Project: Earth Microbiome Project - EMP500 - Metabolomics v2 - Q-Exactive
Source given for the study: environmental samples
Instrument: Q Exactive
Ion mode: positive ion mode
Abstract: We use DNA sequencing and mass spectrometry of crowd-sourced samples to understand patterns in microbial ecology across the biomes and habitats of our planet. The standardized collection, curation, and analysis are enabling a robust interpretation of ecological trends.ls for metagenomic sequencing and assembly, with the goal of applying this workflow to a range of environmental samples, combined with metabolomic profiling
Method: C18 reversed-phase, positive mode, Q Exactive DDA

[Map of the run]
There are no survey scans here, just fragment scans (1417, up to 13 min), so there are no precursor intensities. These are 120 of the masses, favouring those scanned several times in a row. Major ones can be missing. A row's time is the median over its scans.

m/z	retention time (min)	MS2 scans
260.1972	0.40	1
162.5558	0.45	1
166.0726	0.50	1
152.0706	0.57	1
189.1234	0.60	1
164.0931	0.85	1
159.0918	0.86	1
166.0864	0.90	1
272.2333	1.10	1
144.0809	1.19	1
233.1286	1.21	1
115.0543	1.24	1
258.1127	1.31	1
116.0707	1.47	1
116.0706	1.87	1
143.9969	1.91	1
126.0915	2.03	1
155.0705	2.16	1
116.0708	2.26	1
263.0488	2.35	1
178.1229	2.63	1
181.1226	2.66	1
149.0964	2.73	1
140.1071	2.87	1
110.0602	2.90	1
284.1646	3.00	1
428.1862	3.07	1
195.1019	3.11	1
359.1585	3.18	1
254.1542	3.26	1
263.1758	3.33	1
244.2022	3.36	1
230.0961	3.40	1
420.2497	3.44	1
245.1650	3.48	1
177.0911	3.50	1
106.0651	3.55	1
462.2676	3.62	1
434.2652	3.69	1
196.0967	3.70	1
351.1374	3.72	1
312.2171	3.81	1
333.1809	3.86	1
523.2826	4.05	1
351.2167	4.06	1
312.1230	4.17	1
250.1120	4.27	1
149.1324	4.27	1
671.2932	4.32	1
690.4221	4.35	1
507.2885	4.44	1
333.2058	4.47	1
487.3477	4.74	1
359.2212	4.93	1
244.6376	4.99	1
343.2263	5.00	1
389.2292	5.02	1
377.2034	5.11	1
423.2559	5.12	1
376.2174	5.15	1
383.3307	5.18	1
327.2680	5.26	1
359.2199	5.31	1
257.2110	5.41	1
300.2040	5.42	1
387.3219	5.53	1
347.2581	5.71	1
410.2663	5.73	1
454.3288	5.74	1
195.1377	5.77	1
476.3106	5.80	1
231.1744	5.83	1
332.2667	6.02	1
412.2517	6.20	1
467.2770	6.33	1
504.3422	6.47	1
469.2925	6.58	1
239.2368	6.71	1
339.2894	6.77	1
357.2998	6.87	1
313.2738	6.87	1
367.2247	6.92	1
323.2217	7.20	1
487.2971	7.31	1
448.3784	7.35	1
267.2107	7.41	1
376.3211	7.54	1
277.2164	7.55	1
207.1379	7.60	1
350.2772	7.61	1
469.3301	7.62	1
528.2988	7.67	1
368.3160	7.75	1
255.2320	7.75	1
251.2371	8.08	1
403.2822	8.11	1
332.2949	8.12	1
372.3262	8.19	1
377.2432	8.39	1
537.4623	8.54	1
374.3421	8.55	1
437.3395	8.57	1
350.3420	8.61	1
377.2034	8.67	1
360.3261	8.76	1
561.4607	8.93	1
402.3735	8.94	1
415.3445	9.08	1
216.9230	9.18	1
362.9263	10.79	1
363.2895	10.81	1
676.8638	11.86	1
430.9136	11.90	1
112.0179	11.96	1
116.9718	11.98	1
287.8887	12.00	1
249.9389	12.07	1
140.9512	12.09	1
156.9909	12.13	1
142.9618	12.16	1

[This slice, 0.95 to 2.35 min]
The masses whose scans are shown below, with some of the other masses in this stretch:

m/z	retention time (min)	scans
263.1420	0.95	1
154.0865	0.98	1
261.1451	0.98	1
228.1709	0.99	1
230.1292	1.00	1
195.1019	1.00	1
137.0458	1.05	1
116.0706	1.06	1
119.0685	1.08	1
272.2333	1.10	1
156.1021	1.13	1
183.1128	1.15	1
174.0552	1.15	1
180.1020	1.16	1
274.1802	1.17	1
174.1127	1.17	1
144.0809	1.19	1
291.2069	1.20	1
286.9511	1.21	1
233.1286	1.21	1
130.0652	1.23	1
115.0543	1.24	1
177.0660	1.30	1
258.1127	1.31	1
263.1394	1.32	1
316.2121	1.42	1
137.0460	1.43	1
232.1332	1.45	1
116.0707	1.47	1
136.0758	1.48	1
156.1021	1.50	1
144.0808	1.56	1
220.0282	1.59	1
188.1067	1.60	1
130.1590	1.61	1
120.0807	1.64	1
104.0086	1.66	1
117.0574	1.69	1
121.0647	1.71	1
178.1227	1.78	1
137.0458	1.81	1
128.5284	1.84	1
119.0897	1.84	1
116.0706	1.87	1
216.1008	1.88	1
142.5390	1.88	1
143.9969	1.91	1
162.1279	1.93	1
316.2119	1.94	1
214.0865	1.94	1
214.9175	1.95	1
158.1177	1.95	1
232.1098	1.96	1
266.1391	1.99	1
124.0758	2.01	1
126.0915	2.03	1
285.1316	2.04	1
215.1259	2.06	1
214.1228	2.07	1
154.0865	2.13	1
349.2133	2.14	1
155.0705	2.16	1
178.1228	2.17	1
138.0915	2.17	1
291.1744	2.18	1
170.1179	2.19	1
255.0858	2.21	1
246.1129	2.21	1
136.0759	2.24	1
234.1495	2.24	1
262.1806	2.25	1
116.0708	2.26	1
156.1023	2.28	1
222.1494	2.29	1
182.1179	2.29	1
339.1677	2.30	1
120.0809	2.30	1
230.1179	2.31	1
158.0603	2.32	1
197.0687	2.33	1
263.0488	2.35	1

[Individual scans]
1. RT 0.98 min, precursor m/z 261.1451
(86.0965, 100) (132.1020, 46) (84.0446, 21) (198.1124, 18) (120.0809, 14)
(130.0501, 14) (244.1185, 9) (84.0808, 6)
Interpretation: Putatively gamma-Glutamylleucine (C11H20N2O5, [M+H]+): CC(C)CC(NC(=O)CCC(N)C(=O)O)C(=O)O Stereochemistry is not determined. Compound class: Organic acids and derivatives / Carboxylic acids and derivatives.
Peak assignments: 84.0446 = C4H6NO+ (loss of C7H15NO4); 86.0965 = C5H12N+ (loss of C6H9NO5); 130.0501 = C5H8NO3+ (loss of C6H13NO2); 132.1020 = C6H14NO2+ (loss of C5H7NO3); 198.1124 = C10H16NO3+ (loss of CH5NO2); 244.1185 = C11H18NO5+ (loss of NH3)

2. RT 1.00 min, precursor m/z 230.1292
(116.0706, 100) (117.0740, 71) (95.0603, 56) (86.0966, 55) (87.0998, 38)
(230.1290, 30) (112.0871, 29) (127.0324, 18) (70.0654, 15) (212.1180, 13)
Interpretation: Ion formula C13H16N3O+; adduct and structure open. A better scan would help confirm this. Much of the strong signal is not assigned to this ion.

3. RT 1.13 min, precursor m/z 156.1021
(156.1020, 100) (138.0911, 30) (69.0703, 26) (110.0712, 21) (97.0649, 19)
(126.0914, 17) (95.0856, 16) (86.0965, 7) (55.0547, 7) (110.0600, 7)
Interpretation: Ion formula C8H14NO2+; adduct and structure open. (p = 1.00).
Peak assignments: 55.0547 = C4H7+ (loss of C4H7NO2); 69.0703 = C5H9+ (loss of C3H5NO2); 86.0965 = C5H12N+ (loss of C3H2O2); 95.0856 = C7H11+ (loss of CH3NO2); 97.0649 = C6H9O+ (loss of C2H5NO); 110.0600 = C6H8NO+ (loss of C2H6O); 126.0914 = C7H12NO+ (loss of CH2O); 138.0911 = C8H12NO+ (loss of H2O); 156.1020 = C8H14NO2+ precursor

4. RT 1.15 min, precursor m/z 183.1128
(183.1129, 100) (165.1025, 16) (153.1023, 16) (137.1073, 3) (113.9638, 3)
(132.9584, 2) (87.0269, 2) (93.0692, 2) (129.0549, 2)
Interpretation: Likely formula C9H14N2O2 ([M+H]+, ion C9H15N2O2+). (p = 0.96).
Peak assignments: 93.0692 = C7H9+ (loss of C2H6N2O2); 137.1073 = C8H13N2+ (loss of CH2O2); 153.1023 = C8H13N2O+ (loss of CH2O); 165.1025 = C9H13N2O+ (loss of H2O); 183.1129 = C9H15N2O2+ precursor

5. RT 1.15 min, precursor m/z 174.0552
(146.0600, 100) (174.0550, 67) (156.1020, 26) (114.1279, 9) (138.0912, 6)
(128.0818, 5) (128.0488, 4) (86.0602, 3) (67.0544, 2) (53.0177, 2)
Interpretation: Likely formula C10H7NO2 ([M+H]+, ion C10H8NO2+). (p = 0.95).
Candidates for C10H7NO2 [M+H]+, with the chance of each: 2-quinolinecarboxylic acid, O=C(O)c1ccc2ccccc2n1, p=47%; not listed, p=53%
Peak assignments: 128.0488 = C9H6N+ (loss of CH2O2); 146.0600 = C9H8NO+ (loss of CO); 174.0550 = C10H8NO2+ precursor

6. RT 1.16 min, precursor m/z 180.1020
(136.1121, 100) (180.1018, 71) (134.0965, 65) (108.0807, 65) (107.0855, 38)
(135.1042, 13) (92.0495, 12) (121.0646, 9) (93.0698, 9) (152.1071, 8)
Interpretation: Likely formula C10H13NO2 ([M+H]+, ion C10H14NO2+). (p = 0.85).
Peak assignments: 92.0495 = C6H6N+ (loss of C4H8O2); 93.0698 = C7H9+ (loss of C3H5NO2); 107.0855 = C8H11+ (loss of C2H3NO2); 108.0807 = C7H10N+ (loss of C3H4O2); 121.0646 = C8H9O+ (loss of C2H5NO); 134.0965 = C9H12N+ (loss of CH2O2); 135.1042 = C9H13N+•; 136.1121 = C9H14N+ (loss of CO2); 152.1071 = C9H14NO+ (loss of CO); 180.1018 = C10H14NO2+ precursor

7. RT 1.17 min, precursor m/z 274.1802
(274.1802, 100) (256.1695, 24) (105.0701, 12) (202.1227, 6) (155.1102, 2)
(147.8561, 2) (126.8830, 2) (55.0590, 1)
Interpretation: Ion formula C17H24NO2+; adduct and structure open. (p = 0.97).
Peak assignments: 105.0701 = C8H9+ (loss of C9H15NO2); 202.1227 = C13H16NO+ (loss of C4H8O); 256.1695 = C17H22NO+ (loss of H2O); 274.1802 = C17H24NO2+ precursor

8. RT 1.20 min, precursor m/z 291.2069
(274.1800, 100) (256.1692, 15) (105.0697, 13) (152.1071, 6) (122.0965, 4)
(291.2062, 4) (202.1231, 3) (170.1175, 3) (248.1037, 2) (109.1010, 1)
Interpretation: Tentative composition C17H27N2O2+. Another ion of the same compound would help confirm this. (p = 0.62).
Peak assignments: 105.0697 = C8H9+ (loss of C9H18N2O2); 122.0965 = C8H12N+ (loss of C9H15NO2); 152.1071 = C9H14NO+ (loss of C8H13NO); 256.1692 = C17H22NO+ (loss of H2O + NH3); 274.1800 = C17H24NO2+ (loss of NH3); 291.2062 = C17H27N2O2+ precursor

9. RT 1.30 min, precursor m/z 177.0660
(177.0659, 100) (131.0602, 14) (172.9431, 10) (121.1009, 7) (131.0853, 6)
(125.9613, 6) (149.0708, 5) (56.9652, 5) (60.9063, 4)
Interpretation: Likely formula C9H8N2O2 ([M+H]+, ion C9H9N2O2+).

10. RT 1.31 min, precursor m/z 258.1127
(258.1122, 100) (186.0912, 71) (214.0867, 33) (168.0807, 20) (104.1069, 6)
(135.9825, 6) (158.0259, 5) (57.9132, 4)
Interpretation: Likely formula C15H15NO3 ([M+H]+, ion C15H16NO3+). (p = 0.89). Likely class: Pyridines and derivatives.
Candidates for C15H15NO3 [M+H]+, with the chance of each: O=C(OCCO)c1ccc(Cc2ccccc2)cn1 (in silico), p=13%; not listed, p=87%
Peak assignments: 168.0807 = C12H10N+ (loss of C3H6O3); 186.0912 = C12H12NO+ (loss of C3H4O2); 214.0867 = C13H12NO2+ (loss of C2H4O); 258.1122 = C15H16NO3+ precursor

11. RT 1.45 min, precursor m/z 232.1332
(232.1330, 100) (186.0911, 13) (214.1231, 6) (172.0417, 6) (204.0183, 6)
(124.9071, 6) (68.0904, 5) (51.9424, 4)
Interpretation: Likely formula C14H17NO2 ([M+H]+, ion C14H18NO2+).

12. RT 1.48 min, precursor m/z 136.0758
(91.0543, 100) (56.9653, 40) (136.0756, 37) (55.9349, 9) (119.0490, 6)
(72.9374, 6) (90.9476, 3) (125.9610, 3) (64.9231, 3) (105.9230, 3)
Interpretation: Ion formula C8H10NO+; adduct and structure open. (p = 1.00).
Peak assignments: 91.0543 = C7H7+ (loss of CH3NO); 119.0490 = C8H7O+ (loss of NH3); 136.0756 = C8H10NO+ precursor

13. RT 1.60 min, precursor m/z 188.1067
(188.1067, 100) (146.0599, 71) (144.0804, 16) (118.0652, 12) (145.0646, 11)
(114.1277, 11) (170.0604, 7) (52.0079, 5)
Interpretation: Ion formula C12H14NO+; adduct and structure open. (p = 0.99).
Peak assignments: 118.0652 = C8H8N+ (loss of C4H6O); 144.0804 = C10H10N+ (loss of C2H4O); 145.0646 = C10H9O+ (loss of C2H5N); 146.0599 = C9H8NO+ (loss of C3H6); 188.1067 = C12H14NO+ precursor

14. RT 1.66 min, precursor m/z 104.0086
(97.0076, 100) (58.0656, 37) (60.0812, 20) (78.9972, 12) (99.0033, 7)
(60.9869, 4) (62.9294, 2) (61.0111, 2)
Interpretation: Formula: undetermined. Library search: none.

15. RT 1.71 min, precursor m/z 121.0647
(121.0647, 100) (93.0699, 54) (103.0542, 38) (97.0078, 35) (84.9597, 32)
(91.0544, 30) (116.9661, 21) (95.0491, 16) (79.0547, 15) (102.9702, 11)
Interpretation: Ion formula C8H9O+; adduct and structure open. (p = 0.98). Likely class: Benzene and substituted derivatives. A better scan would help confirm this.
Peak assignments: 79.0547 = C6H7+ (loss of C2H2O); 91.0544 = C7H7+ (loss of CH2O); 93.0699 = C7H9+ (loss of CO); 95.0491 = C6H7O+ (loss of C2H2); 103.0542 = C8H7+ (loss of H2O); 121.0647 = C8H9O+ precursor

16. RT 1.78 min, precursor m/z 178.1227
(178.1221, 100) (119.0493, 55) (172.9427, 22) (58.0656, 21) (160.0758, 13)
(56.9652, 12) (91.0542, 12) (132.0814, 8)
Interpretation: Ion formula C11H16NO+; adduct and structure open. (p = 1.00).
Candidates for C11H16NO [M]+, with the chance of each: (2-formylphenyl)methyl-trimethylazanium, C[N+](C)(C)Cc1ccccc1C=O, p=35%; (3-formylphenyl)methyl-trimethylazanium, C[N+](C)(C)Cc1cccc(C=O)c1, p=12%; trimethyl(phenacyl)azanium, C[N+](C)(C)CC(=O)c1ccccc1, p=12%; (4-formylphenyl)methyl-trimethylazanium, C[N+](C)(C)Cc1ccc(C=O)cc1, p=5%; [(E)-2-(4-hydroxyphenyl)ethenyl]-trimethylazanium, C[N+](C)(C)C=Cc1ccc(O)cc1, p=3%; not listed, p=33%
Peak assignments: 58.0656 = C3H8N+ (loss of C8H8O); 91.0542 = C7H7+ (loss of C4H9NO); 119.0493 = C8H7O+ (loss of C3H9N); 132.0814 = C9H10N+ (loss of C2H6O); 178.1221 = C11H16NO+ precursor

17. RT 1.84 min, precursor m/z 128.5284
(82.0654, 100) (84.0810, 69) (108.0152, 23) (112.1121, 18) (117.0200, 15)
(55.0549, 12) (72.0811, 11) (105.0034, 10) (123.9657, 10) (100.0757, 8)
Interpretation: Formula: undetermined. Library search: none.

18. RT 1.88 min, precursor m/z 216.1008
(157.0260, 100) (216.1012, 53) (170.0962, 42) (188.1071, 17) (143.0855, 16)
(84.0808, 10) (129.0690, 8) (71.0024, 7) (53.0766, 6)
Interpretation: Mass differences fit CH2O2 to 170.0962. Fragments with one fitting formula: 170.0962 C12H12N+, 143.0855 C11H11+, 84.0808 C5H10N+. Formula: undetermined. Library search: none.

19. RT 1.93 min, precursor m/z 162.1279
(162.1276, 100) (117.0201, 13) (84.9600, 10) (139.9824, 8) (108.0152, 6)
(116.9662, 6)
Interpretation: Tentative composition C11H16N+. Another ion of the same compound would help confirm this.

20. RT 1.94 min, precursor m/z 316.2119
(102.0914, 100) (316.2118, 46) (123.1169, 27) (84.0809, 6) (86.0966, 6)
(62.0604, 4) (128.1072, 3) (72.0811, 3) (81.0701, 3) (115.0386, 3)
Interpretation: Likely formula C16H29NO5 ([M+H]+, ion C16H30NO5+). (p = 0.97). Likely class: Fatty Acyls.
Candidates for C16H29NO5 [M+H]+, with the chance of each: COC(=O)CCC(=O)OCCN1C(C)(C)CC(O)CC1(C)C, p=10%; CC1(C)CC(OC(=O)CCCC(=O)O)CC(C)(C)N1CCO (in silico), p=4%; COC(=O)CCC(=O)OC1CC(C)(C)N(CCO)C(C)(C)C1 (in silico), p=4%; not listed, p=82%
Peak assignments: 62.0604 = C2H8NO+; 84.0809 = C5H10N+; 86.0966 = C5H12N+; 102.0914 = C5H12NO+; 123.1169 = C9H15+ (loss of C7H15NO5); 316.2118 = C16H30NO5+ precursor

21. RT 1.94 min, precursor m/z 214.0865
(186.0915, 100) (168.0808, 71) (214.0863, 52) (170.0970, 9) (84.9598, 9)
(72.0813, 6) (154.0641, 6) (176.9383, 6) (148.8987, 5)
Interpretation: Likely formula C13H11NO2 ([M+H]+, ion C13H12NO2+). (p = 0.91). Likely class: Pyridines and derivatives.
Candidates for C13H11NO2 [M+H]+, with the chance of each: 5-benzylpyridine-2-carboxylic acid, O=C(O)c1ccc(Cc2ccccc2)cn1, p=12%; not listed, p=88%
Peak assignments: 168.0808 = C12H10N+ (loss of CH2O2); 170.0970 = C12H12N+ (loss of CO2); 186.0915 = C12H12NO+ (loss of CO); 214.0863 = C13H12NO2+ precursor

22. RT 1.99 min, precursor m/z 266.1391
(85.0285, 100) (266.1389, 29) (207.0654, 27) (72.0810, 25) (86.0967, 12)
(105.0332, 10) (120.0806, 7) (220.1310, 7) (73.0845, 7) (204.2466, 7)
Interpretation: Ion formula C14H20NO4+; adduct and structure open. (p = 1.00).
Peak assignments: 72.0810 = C4H10N+ (loss of C10H10O4); 85.0285 = C4H5O2+ (loss of C10H15NO2); 86.0967 = C5H12N+ (loss of C9H8O4); 105.0332 = C7H5O+ (loss of C7H15NO3); 120.0806 = C8H10N+ (loss of C6H10O4); 207.0654 = C11H11O4+ (loss of C3H9N); 266.1389 = C14H20NO4+ precursor

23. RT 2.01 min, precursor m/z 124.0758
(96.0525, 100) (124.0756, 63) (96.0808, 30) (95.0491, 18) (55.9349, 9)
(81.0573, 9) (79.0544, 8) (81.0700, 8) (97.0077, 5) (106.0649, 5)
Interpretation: Ion formula C7H10NO+; adduct and structure open.

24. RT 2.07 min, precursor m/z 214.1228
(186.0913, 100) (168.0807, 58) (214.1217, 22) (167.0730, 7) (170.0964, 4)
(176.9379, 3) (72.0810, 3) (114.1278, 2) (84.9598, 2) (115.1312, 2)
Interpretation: Ion formula C14H16NO+; adduct and structure open. (p = 0.99).
Peak assignments: 168.0807 = C12H10N+ (loss of C2H6O); 170.0964 = C12H12N+ (loss of C2H4O); 186.0913 = C12H12NO+ (loss of C2H4); 214.1217 = C14H16NO+ precursor

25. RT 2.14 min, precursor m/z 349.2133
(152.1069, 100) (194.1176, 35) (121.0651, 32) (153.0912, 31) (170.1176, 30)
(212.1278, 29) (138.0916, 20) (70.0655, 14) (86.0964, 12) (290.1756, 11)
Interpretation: Fragments with one fitting formula: 170.1176 C9H16NO2+, 153.0912 C9H13O2+, 152.1069 C9H14NO+, 138.0916 C8H12NO+, 121.0651 C8H9O+, 86.0964 C5H12N+, 70.0655 C4H8N+. Formula candidates: C19H29N2O4+ 0.20. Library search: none.

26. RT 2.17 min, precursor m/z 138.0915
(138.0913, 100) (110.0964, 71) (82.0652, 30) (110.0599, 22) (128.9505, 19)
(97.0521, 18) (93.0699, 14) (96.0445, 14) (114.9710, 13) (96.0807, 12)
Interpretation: Ion formula C8H12NO+; adduct and structure open. (p = 0.98).
Peak assignments: 82.0652 = C5H8N+ (loss of C3H4O); 93.0699 = C7H9+ (loss of CH3NO); 96.0445 = C5H6NO+ (loss of C3H6); 96.0807 = C6H10N+ (loss of C2H2O); 110.0599 = C6H8NO+ (loss of C2H4); 110.0964 = C7H12N+ (loss of CO); 138.0913 = C8H12NO+ precursor

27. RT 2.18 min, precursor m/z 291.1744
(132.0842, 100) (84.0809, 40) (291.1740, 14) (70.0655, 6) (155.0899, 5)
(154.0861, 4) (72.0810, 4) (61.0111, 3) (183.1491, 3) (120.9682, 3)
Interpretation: Likely formula C13H26N2O3S ([M+H]+, ion C13H27N2O3S+). (p = 0.98). Likely class: Carboxylic acids and derivatives.
Peak assignments: 70.0655 = C4H8N+; 84.0809 = C5H10N+; 132.0842 = C6H14NS+ (loss of C7H13NO3); 154.0861 = C8H12NO2+; 155.0899 = C9H15S+ (loss of C4H12N2O3); 291.1740 = C13H27N2O3S+ precursor

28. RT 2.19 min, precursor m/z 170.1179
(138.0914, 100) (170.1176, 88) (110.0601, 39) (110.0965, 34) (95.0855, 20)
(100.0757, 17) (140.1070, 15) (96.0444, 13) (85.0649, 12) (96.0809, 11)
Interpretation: Ion formula C9H16NO2+; adduct and structure open. (p = 1.00).
Peak assignments: 85.0649 = C5H9O+ (loss of C4H7NO); 95.0855 = C7H11+ (loss of C2H5NO2); 96.0444 = C5H6NO+ (loss of C4H10O); 96.0809 = C6H10N+ (loss of C3H6O2); 100.0757 = C5H10NO+ (loss of C4H6O); 110.0601 = C6H8NO+ (loss of C3H8O); 110.0965 = C7H12N+ (loss of C2H4O2); 138.0914 = C8H12NO+ (loss of CH4O); 140.1070 = C8H14NO+ (loss of CH2O); 170.1176 = C9H16NO2+ precursor

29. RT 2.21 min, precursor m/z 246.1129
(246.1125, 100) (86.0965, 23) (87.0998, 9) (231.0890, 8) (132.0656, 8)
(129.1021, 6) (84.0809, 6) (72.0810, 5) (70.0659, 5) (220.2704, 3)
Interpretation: Ion formula C14H16NO3+; adduct and structure open. A better scan would help confirm this.

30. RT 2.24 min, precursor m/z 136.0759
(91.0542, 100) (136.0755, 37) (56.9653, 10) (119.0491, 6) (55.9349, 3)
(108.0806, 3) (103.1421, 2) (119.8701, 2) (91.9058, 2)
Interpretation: Ion formula C8H10NO+; adduct and structure open. (p = 1.00). Likely class: Phenols.
Peak assignments: 91.0542 = C7H7+ (loss of CH3NO); 119.0491 = C8H7O+ (loss of NH3); 136.0755 = C8H10NO+ precursor

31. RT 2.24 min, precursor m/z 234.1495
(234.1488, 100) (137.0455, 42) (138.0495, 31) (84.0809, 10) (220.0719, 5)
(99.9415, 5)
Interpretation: Ion formula C14H20NO2+; adduct and structure open. A better scan would help confirm this.

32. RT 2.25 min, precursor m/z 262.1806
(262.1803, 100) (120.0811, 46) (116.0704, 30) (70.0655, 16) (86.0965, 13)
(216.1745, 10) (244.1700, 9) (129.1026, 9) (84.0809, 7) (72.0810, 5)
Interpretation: Ion formula C16H24NO2+; adduct and structure open. (p = 0.94).
Peak assignments: 70.0655 = C4H8N+ (loss of C12H16O2); 72.0810 = C4H10N+ (loss of C12H14O2); 84.0809 = C5H10N+ (loss of C11H14O2); 86.0965 = C5H12N+ (loss of C11H12O2); 116.0704 = C5H10NO2+ (loss of C11H14); 120.0811 = C8H10N+ (loss of C8H14O2); 216.1745 = C15H22N+ (loss of CH2O2); 244.1700 = C16H22NO+ (loss of H2O); 262.1803 = C16H24NO2+ precursor

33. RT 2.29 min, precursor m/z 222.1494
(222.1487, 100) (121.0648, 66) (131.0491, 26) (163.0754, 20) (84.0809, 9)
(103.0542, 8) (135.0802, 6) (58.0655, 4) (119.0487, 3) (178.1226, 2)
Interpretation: Likely [(2S)-1-methoxy-1-oxo-3-phenylpropan-2-yl]-trimethylazanium, COC(=O)C(Cc1ccccc1)[N+](C)(C)C (C13H20NO2, [M]+). (p = 0.70).
Candidates for C13H20NO2 [M]+, with the chance of each: [(2S)-1-methoxy-1-oxo-3-phenylpropan-2-yl]-trimethylazanium, COC(=O)C(Cc1ccccc1)[N+](C)(C)C, p=70%; not listed, p=30%
Peak assignments: 58.0655 = C3H8N+ (loss of C10H12O2); 84.0809 = C5H10N+ (loss of C8H10O2); 103.0542 = C8H7+ (loss of C5H13NO2); 121.0648 = C8H9O+ (loss of C5H11NO); 135.0802 = C9H11O+ (loss of C4H9NO); 163.0754 = C10H11O2+ (loss of C3H9N); 222.1487 = C13H20NO2+ precursor

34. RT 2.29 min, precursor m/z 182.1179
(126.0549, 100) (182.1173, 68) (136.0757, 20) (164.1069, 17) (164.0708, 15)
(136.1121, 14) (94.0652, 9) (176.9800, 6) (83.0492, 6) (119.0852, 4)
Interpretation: Likely formula C10H15NO2 ([M+H]+, ion C10H16NO2+). (p = 0.78).
Peak assignments: 83.0492 = C5H7O+ (loss of C5H9NO); 94.0652 = C6H8N+ (loss of C4H8O2); 126.0549 = C6H8NO2+ (loss of C4H8); 136.0757 = C8H10NO+ (loss of C2H6O); 136.1121 = C9H14N+ (loss of CH2O2); 164.1069 = C10H14NO+ (loss of H2O); 182.1173 = C10H16NO2+ precursor

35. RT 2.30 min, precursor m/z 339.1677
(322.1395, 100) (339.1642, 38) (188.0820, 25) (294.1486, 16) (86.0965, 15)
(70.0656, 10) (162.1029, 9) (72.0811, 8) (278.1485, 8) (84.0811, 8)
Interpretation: Tentative composition C15H23N4O5+. A better scan would help confirm this. (p = 0.55).
Peak assignments: 70.0656 = C4H8N+; 72.0811 = C4H10N+; 84.0811 = C5H10N+; 86.0965 = C5H12N+; 162.1029 = C9H12N3+ (loss of C6H11NO5); 188.0820 = C10H10N3O+ (loss of C5H13NO4); 322.1395 = C15H20N3O5+ (loss of NH3); 339.1642 = C15H23N4O5+ precursor

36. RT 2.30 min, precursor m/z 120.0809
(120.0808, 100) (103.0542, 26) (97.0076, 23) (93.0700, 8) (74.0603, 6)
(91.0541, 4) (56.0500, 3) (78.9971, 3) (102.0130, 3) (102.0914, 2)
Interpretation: Ion formula C8H10N+; adduct and structure open. (p = 1.00).
Peak assignments: 56.0500 = C3H6N+ (loss of C5H4); 91.0541 = C7H7+ (loss of CH3N); 93.0700 = C7H9+ (loss of HCN); 103.0542 = C8H7+ (loss of NH3); 120.0808 = C8H10N+ precursor

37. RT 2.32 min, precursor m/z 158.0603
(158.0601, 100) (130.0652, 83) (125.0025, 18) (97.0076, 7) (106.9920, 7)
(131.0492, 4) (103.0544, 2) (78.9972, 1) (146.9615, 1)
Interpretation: Ion formula C10H8NO+; adduct and structure open. (p = 0.99). Likely class: Indoles and derivatives.
Peak assignments: 130.0652 = C9H8N+ (loss of CO); 131.0492 = C9H7O+ (loss of HCN); 158.0601 = C10H8NO+ precursor

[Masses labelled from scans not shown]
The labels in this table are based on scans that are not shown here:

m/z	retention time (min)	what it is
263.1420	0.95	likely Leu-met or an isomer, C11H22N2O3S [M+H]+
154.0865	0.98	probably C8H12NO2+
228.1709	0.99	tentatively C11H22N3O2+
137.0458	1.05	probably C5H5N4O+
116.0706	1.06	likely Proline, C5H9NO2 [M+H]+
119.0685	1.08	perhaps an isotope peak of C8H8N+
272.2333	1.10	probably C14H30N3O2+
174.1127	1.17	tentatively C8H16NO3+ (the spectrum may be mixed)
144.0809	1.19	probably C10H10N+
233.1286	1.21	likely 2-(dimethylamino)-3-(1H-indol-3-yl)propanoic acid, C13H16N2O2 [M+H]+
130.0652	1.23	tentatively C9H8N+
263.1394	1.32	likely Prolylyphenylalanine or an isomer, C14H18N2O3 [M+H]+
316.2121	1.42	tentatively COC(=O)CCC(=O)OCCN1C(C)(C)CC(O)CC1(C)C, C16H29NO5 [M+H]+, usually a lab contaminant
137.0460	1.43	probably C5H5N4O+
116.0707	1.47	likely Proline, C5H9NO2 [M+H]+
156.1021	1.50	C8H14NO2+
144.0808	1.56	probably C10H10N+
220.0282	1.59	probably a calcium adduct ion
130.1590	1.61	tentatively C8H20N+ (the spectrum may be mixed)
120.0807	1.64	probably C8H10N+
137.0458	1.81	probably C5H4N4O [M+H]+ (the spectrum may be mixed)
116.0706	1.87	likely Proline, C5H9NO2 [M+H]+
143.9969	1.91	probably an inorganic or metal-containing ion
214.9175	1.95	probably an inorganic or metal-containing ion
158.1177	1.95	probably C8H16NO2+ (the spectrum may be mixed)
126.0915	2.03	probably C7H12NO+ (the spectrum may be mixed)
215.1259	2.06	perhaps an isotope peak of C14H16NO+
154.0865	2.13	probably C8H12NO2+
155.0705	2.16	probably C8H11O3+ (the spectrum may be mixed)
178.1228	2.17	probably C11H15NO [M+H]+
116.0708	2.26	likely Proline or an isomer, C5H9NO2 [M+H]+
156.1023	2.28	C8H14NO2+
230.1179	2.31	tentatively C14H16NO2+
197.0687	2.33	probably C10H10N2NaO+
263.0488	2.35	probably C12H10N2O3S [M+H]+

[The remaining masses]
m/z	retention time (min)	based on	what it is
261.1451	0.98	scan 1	putatively gamma-Glutamylleucine or an isomer, C11H20N2O5 [M+H]+
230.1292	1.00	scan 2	probably C13H16N3O+ (the spectrum may be mixed)
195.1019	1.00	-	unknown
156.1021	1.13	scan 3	C8H14NO2+
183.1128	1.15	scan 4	probably C9H14N2O2 [M+H]+
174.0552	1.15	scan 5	probably C10H7NO2 [M+H]+
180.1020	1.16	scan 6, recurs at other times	probably C10H13NO2 [M+H]+ (perhaps background, or a peak's tail)
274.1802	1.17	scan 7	C17H24NO2+
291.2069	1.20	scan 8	tentatively C17H27N2O2+
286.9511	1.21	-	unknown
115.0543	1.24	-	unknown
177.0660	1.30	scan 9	probably C9H8N2O2 [M+H]+
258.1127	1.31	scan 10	probably C15H15NO3 [M+H]+
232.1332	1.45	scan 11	probably C14H17NO2 [M+H]+
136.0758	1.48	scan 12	C8H10NO+
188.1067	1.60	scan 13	C12H14NO+
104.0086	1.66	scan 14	unknown
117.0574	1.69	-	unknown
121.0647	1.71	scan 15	probably C8H9O+
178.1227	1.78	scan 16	C11H16NO+
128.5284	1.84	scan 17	unknown
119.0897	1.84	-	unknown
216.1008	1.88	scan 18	unknown
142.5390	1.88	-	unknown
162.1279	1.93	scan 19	tentatively C11H16N+
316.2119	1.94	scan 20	probably C16H29NO5 [M+H]+
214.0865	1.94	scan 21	probably C13H11NO2 [M+H]+
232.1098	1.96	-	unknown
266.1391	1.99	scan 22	C14H20NO4+
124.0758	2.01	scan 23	probably C7H10NO+
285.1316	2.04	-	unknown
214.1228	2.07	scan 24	C14H16NO+
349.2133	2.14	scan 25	unknown
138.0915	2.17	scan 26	C8H12NO+
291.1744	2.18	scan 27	probably C13H26N2O3S [M+H]+
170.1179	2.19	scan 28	C9H16NO2+
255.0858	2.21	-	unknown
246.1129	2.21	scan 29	probably C14H16NO3+
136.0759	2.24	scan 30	C8H10NO+
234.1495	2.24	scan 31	probably C14H20NO2+
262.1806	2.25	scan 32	C16H24NO2+
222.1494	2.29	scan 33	likely [(2S)-1-methoxy-1-oxo-3-phenylpropan-2-yl]-trimethylazanium, C13H20NO2 [M]+
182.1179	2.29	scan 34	probably C10H15NO2 [M+H]+
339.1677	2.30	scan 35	tentatively C15H23N4O5+
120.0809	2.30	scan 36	C8H10N+
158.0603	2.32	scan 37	C10H8NO+